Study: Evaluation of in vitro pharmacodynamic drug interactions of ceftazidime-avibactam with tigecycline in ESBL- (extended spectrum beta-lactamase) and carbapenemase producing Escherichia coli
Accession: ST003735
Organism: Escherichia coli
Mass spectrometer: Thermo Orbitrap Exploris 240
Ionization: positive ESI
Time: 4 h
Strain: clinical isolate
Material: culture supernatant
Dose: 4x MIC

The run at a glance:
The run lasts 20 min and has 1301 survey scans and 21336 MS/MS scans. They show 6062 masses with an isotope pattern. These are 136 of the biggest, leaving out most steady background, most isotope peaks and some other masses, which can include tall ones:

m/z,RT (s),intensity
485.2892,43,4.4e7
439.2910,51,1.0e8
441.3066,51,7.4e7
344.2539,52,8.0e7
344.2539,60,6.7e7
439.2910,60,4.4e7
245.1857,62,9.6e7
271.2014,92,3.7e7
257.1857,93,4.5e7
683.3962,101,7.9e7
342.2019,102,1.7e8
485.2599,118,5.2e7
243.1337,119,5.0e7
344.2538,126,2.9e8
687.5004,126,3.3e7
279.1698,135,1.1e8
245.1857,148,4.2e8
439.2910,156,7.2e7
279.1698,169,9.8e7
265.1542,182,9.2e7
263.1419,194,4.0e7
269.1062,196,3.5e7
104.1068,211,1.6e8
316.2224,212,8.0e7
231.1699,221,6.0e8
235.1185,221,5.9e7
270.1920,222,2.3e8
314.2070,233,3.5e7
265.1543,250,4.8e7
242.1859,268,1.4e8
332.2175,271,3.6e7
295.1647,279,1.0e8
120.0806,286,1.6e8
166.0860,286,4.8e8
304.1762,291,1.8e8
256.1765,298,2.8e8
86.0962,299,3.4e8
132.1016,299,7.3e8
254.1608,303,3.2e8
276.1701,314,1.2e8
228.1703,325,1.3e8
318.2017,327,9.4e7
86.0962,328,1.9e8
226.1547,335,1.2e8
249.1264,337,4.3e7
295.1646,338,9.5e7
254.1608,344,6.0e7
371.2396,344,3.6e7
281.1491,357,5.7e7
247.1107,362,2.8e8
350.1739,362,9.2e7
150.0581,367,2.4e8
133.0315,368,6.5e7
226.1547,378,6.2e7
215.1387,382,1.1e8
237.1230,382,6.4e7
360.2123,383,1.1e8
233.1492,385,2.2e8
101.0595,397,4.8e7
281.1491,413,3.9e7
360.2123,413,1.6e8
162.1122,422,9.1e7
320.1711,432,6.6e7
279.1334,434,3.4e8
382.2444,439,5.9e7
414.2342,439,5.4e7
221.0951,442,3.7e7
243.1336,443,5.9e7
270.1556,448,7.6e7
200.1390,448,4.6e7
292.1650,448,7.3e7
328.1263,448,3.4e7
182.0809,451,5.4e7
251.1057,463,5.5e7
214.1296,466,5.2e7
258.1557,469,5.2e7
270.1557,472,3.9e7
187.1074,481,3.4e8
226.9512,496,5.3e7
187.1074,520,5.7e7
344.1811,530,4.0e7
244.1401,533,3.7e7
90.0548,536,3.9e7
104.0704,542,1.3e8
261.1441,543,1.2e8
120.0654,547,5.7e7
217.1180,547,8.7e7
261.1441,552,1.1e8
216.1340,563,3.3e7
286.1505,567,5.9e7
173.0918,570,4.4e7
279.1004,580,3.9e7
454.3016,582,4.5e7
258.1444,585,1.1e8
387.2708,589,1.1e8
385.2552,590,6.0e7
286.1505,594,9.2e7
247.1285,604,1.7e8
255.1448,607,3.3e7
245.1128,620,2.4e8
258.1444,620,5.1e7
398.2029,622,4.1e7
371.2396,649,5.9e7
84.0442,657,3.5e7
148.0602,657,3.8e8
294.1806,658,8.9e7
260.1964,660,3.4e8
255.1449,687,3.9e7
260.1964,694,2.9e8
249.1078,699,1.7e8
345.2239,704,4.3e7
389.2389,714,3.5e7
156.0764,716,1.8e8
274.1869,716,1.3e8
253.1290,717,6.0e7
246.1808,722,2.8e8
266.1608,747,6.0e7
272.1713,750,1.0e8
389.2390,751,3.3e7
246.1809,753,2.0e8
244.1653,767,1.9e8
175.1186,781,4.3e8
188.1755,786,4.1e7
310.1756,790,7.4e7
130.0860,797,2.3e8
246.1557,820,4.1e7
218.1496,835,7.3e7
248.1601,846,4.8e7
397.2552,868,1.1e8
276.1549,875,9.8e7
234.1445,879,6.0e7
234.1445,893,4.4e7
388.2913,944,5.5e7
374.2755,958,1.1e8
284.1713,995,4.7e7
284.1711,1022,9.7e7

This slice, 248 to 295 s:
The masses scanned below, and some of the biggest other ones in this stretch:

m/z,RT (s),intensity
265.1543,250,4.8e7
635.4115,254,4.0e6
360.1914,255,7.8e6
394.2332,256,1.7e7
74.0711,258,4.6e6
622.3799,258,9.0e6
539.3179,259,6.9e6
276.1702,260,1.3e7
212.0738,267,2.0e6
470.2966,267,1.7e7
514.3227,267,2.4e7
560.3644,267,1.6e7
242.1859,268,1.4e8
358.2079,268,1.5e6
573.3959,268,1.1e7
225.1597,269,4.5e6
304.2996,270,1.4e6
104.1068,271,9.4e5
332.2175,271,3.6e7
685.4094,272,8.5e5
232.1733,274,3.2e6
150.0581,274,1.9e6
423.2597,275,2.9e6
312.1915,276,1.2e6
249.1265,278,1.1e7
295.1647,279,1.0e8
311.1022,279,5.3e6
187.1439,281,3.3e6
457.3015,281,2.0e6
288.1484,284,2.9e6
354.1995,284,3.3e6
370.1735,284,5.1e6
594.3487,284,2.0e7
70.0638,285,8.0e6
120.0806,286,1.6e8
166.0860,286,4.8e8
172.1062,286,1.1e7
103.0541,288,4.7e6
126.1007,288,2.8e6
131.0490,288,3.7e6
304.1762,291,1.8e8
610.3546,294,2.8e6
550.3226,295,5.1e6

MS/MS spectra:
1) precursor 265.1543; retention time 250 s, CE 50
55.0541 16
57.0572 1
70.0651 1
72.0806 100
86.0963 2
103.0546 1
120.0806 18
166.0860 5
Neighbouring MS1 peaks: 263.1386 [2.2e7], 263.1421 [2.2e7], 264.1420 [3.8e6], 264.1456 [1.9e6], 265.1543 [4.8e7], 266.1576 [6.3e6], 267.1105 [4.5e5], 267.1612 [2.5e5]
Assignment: Assigned ions: 166.0860 C9H12NO2+, 120.0806 C8H10N+, 103.0546 C8H7+, 72.0806 C4H10N+, 55.0541 C4H7+. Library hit: Valylphenylalanine; C14H20N2O3; [M+H]+; CC(C)C(N)C(=O)NC(Cc1ccccc1)C(=O)O. A positional isomer or stereoisomer could give the same spectrum.

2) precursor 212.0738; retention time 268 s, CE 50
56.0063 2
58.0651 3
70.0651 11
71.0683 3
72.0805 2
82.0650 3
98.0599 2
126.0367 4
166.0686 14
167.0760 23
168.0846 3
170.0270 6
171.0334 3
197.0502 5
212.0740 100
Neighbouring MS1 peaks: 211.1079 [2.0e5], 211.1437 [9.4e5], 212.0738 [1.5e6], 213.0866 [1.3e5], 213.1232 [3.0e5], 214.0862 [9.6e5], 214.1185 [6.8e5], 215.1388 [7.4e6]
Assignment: Assigned ions: 170.0270 C7H8NO2S+, 166.0686 C9H12NS+, 70.0651 C4H8N+. Formula only (level 4): C10H13NO2S, [M+H]+.

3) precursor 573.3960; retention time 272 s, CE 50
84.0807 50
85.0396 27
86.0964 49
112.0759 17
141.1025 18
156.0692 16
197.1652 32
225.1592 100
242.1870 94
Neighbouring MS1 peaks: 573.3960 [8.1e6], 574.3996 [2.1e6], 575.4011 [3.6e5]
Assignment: Ranked ion formulas (unconfirmed): C27H53N6O7+, score 0.41. Fragments with one fitting formula: 141.1025 C7H13N2O+, 112.0759 C6H10NO+, 86.0964 C5H12N+, 85.0396 C3H5N2O+, 84.0807 C5H10N+. Possible markers: 86.0964 (leucine or isoleucine immonium), 84.0807 (lysine or pipecolate immonium).

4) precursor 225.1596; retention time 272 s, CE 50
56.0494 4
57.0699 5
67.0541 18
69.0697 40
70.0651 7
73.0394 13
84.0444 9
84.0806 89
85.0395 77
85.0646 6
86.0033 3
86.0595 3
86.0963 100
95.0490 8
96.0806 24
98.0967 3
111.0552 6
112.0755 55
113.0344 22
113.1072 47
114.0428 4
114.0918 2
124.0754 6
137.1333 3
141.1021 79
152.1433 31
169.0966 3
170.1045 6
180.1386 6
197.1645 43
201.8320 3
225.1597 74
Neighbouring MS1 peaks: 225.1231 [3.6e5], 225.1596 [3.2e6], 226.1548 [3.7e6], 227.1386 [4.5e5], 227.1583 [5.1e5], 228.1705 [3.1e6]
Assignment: Peaks explained: 141.1021 C7H13N2O+, 86.0963 C5H12N+, 85.0395 C3H5N2O+, 84.0806 C5H10N+. Ion formula probably C12H21N2O2+. Possibly formed in the source.

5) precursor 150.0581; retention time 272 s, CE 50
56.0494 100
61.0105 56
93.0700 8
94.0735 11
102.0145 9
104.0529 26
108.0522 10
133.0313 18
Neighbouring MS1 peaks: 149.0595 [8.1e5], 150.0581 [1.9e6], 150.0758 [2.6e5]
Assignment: Peaks explained: 133.0313 C5H9O2S+, 104.0529 C4H10NS+, 61.0105 C2H5S+, 56.0494 C3H6N+. [M+H]+ of C5H11NO2S, probably Methionine, CSCCC(N)C(=O)O.
Ranked candidates for C5H11NO2S [M+H]+: Methionine, CSCCC(N)C(=O)O (88%) | other (12%)

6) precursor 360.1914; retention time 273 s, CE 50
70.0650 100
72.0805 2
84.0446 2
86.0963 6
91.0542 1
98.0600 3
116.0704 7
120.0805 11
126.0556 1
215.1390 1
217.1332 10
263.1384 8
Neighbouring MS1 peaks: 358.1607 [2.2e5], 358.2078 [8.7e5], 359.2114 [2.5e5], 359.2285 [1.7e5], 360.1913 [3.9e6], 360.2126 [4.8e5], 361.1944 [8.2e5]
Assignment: Assigned product ions: 263.1384 C14H19N2O3+, 217.1332 C13H17N2O+, 120.0805 C8H10N+, 70.0650 C4H8N+. Likely Pro-Pro-Phe, O=C(O)C(Cc1ccccc1)NC(=O)C1CCCN1C(=O)C1CCCN1 or a close isomer (C19H25N3O4, [M+H]+).

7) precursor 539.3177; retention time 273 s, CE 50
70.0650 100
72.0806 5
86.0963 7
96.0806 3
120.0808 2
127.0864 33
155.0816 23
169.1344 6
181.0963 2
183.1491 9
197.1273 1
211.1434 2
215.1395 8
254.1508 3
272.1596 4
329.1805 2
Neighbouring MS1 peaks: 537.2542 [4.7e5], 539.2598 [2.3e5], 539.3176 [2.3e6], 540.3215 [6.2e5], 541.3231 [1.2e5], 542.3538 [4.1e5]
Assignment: Fragment formulas: 183.1491 C10H19N2O+, 155.0816 C7H11N2O2+, 127.0864 C6H11N2O+, 70.0650 C4H8N+. [M+H]+ of C25H42N6O7; a weak lead is CCC(C)C(NC(=O)C1CCCN1C(=O)CN)C(=O)NCC(=O)N1CCCC1C(=O)NC(C(=O)O)C(C)C or something close to it.
Ranked candidates for C25H42N6O7 [M+H]+: CCC(C)C(NC(=O)C1CCCN1C(=O)CN)C(=O)NCC(=O)N1CCCC1C(=O)NC(C(=O)O)C(C)C (23%) | CC(C)CC(NC(=O)C1CCCN1C(=O)CN)C(=O)NCC(=O)N1CCCC1C(=O)NC(C(=O)O)C(C)C (in silico) (5%) | other (72%)

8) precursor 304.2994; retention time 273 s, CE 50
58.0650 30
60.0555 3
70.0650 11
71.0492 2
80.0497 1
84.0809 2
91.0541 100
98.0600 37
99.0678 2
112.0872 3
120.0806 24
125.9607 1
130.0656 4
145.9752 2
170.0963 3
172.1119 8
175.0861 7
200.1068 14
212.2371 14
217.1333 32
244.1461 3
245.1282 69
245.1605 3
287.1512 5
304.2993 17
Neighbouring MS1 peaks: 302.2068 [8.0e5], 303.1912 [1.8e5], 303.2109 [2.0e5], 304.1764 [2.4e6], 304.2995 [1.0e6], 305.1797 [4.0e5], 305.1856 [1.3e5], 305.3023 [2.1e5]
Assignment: Likely Benzododecinium, CCCCCCCCCCCC[N+](C)(C)Cc1ccccc1 or a close isomer (C21H38N, [M]+). A better scan would help confirm this. The spectrum may be mixed.
Ranked candidates for C21H38N [M]+: Benzododecinium, CCCCCCCCCCCC[N+](C)(C)Cc1ccccc1 (35%) | other (65%)

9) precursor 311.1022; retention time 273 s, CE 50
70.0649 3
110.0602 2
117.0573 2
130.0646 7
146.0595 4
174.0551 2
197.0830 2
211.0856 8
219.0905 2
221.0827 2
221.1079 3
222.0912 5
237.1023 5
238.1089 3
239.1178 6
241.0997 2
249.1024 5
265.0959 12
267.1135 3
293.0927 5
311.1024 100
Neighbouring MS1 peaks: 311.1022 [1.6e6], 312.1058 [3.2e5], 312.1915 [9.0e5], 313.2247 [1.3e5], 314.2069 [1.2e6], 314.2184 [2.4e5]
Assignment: Fragments: 265.0959 C16H13N2O2+, 249.1024 C16H13N2O+, 239.1178 C15H15N2O+, 222.0912 C15H12NO+, 211.0856 C13H11N2O+, 130.0646 C9H8N+. Ion C17H15N2O4+, likely [M+H]+ of C17H14N2O4; structure open.

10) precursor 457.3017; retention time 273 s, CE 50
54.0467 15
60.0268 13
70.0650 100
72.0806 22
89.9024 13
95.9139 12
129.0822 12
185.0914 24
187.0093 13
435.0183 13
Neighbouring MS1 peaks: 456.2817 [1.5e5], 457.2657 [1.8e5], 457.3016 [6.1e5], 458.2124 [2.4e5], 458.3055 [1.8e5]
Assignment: Assigned product ions: 187.0093 C4H3N4O5+, 185.0914 C8H13N2O3+, 72.0806 C4H10N+, 70.0650 C4H8N+. Ion formula probably C22H41N4O6+.

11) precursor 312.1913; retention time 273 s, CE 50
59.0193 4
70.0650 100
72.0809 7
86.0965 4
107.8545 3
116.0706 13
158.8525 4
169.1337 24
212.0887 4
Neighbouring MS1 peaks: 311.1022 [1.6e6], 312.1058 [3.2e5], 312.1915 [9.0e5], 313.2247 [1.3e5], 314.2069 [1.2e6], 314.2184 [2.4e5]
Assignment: Fragments: 169.1337 C9H17N2O+, 70.0650 C4H8N+. [M+H]+ of C15H25N3O4; a weak lead is Pro-Val-Pro, CC(C)C(NC(=O)C1CCCN1)C(=O)N1CCCC1C(=O)O or something close to it.

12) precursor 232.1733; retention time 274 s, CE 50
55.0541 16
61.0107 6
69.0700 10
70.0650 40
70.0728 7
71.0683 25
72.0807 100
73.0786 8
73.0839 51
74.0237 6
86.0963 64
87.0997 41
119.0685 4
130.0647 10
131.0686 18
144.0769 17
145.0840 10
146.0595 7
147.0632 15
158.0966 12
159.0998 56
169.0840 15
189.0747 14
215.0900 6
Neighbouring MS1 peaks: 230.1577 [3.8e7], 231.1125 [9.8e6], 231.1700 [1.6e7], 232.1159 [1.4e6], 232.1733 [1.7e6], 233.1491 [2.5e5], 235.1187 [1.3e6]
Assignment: Ion formula C11H23N2O3+; adduct and structure open. The selected precursor is its M+1 isotope peak.

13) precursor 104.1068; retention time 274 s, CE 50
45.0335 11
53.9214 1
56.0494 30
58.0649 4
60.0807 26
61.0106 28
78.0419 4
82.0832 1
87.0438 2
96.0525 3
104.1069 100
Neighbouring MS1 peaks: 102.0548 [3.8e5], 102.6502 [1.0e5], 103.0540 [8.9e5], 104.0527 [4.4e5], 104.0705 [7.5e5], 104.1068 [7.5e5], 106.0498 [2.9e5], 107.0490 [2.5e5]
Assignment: [M]+ of C5H14NO, probably Choline, C[N+](C)(C)CCO. The spectrum may be mixed.
Ranked candidates for C5H14NO [M]+: Choline, C[N+](C)(C)CCO (86%) | other (14%)

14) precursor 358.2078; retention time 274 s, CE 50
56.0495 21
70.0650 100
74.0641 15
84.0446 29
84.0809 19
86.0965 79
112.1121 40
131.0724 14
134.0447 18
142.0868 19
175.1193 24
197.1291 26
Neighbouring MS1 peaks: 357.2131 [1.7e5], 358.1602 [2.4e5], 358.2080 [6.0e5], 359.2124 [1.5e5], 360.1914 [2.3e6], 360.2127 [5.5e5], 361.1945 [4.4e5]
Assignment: Peaks explained: 112.1121 C7H14N+, 86.0965 C5H12N+, 70.0650 C4H8N+. Ion C15H28N5O5+, likely [M+H]+ of C15H27N5O5; structure open.

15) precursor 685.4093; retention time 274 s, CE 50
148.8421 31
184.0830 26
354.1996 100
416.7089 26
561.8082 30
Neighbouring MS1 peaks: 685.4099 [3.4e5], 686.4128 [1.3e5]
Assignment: Ion C30H58N6NaO10+, likely [2M+Na]+ of C15H29N3O5; structure open. Another ion of the same compound would help confirm this.

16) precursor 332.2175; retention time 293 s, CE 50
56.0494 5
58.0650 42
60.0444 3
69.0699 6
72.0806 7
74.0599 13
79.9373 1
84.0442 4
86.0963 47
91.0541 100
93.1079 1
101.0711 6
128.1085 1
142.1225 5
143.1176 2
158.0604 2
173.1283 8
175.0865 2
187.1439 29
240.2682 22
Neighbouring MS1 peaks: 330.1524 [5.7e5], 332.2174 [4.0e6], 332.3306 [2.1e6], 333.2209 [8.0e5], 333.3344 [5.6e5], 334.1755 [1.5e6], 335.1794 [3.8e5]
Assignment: This mass peaks at the same time as that of scan 15, and the two masses fit one molecule, C15H29N3O5, as [2M+Na]+ there and [M+H]+ here. So this ion is probably C15H30N3O5+.
Ranked candidates for C15H29N3O5 [M+H]+: Ile-Thr-Val, CCC(C)C(N)C(=O)NC(C(=O)NC(C(=O)O)C(C)C)C(C)O (50%) | Leu-Thr-Val, CC(C)CC(N)C(=O)NC(C(=O)NC(C(=O)O)C(C)C)C(C)O (8%) | other (42%)

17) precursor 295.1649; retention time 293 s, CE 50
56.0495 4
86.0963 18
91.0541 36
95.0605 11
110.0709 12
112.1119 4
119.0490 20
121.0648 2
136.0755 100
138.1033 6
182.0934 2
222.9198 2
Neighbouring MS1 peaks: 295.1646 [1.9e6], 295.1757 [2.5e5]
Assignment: Fragments: 136.0755 C8H10NO+, 119.0490 C8H7O+, 91.0541 C7H7+. [M+H]+ of C15H22N2O4; a weak lead is H-Tyr-Ile-OH, CCC(C)C(NC(=O)C(N)Cc1ccc(O)cc1)C(=O)O or something close to it. Class: Carboxylic acids and derivatives.
Ranked candidates for C15H22N2O4 [M+H]+: H-Tyr-Ile-OH, CCC(C)C(NC(=O)C(N)Cc1ccc(O)cc1)C(=O)O (26%) | H-Tyr-Leu-OH, CC(C)CC(NC(=O)C(N)Cc1ccc(O)cc1)C(=O)O (7%) | other (67%)

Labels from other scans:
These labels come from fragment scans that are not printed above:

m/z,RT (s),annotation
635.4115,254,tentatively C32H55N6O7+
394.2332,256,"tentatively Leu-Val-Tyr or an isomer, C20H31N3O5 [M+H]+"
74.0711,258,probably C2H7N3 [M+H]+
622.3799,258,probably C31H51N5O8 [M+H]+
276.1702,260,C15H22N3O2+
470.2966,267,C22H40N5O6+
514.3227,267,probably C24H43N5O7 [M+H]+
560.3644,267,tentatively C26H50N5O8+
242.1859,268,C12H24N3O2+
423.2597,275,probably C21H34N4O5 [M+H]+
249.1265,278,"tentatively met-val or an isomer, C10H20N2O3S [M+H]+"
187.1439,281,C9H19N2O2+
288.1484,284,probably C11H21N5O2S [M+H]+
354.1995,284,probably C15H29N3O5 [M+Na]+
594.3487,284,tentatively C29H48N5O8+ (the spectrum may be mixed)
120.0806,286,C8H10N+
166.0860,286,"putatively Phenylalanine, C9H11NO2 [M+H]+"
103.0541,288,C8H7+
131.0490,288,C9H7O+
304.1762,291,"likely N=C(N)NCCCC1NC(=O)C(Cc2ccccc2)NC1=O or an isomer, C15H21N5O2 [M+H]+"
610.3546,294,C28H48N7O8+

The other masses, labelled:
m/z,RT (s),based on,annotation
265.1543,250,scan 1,"putatively Valylphenylalanine, C14H20N2O3 [M+H]+"
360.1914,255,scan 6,"likely Pro-Pro-Phe or an isomer, C19H25N3O4 [M+H]+"
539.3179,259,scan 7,"tentatively CCC(C)C(NC(=O)C1CCCN1C(=O)CN)C(=O)NCC(=O)N1CCCC1C(=O)NC(C(=O)O)C(C)C or an isomer, C25H42N6O7 [M+H]+"
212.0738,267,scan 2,probably C10H13NO2S [M+H]+
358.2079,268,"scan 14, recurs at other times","probably C15H27N5O5 [M+H]+ (perhaps background, or a peak's tail)"
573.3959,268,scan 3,unknown
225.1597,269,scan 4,tentatively C12H21N2O2+
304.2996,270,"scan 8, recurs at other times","likely Benzododecinium or an isomer, C21H38N [M]+ (the spectrum may be mixed), usually a lab contaminant (perhaps background, or a peak's tail)"
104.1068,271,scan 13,"likely Choline, C5H14NO [M]+ (the spectrum may be mixed)"
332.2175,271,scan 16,probably C15H29N3O5 [M+H]+
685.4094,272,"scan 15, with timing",probably [2M+Na]+ of the molecule that gives 332.2175 (C15H29N3O5)
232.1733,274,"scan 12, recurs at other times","perhaps an isotope peak of C11H23N2O3+ (perhaps background, or a peak's tail)"
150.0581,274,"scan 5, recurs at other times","likely Methionine, C5H11NO2S [M+H]+ (perhaps background, or a peak's tail)"
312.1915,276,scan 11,"tentatively Pro-Val-Pro or an isomer, C15H25N3O4 [M+H]+"
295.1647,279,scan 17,"tentatively H-Tyr-Ile-OH or an isomer, C15H22N2O4 [M+H]+"
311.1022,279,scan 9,probably C17H14N2O4 [M+H]+
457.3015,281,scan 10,tentatively C22H41N4O6+
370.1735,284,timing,probably [M+K]+ of the molecule that gives 354.1995 (C15H29N3O5)
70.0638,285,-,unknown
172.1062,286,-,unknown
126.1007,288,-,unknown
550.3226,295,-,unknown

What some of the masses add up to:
- At 271 s, 2 masses probably come from one molecule, C15H29N3O5: 332.2175 [M+H]+ and 685.4094 [2M+Na]+.
- At 284 s, 2 masses probably come from one molecule, C15H29N3O5: 354.1995 [M+Na]+ and 370.1735 [M+K]+.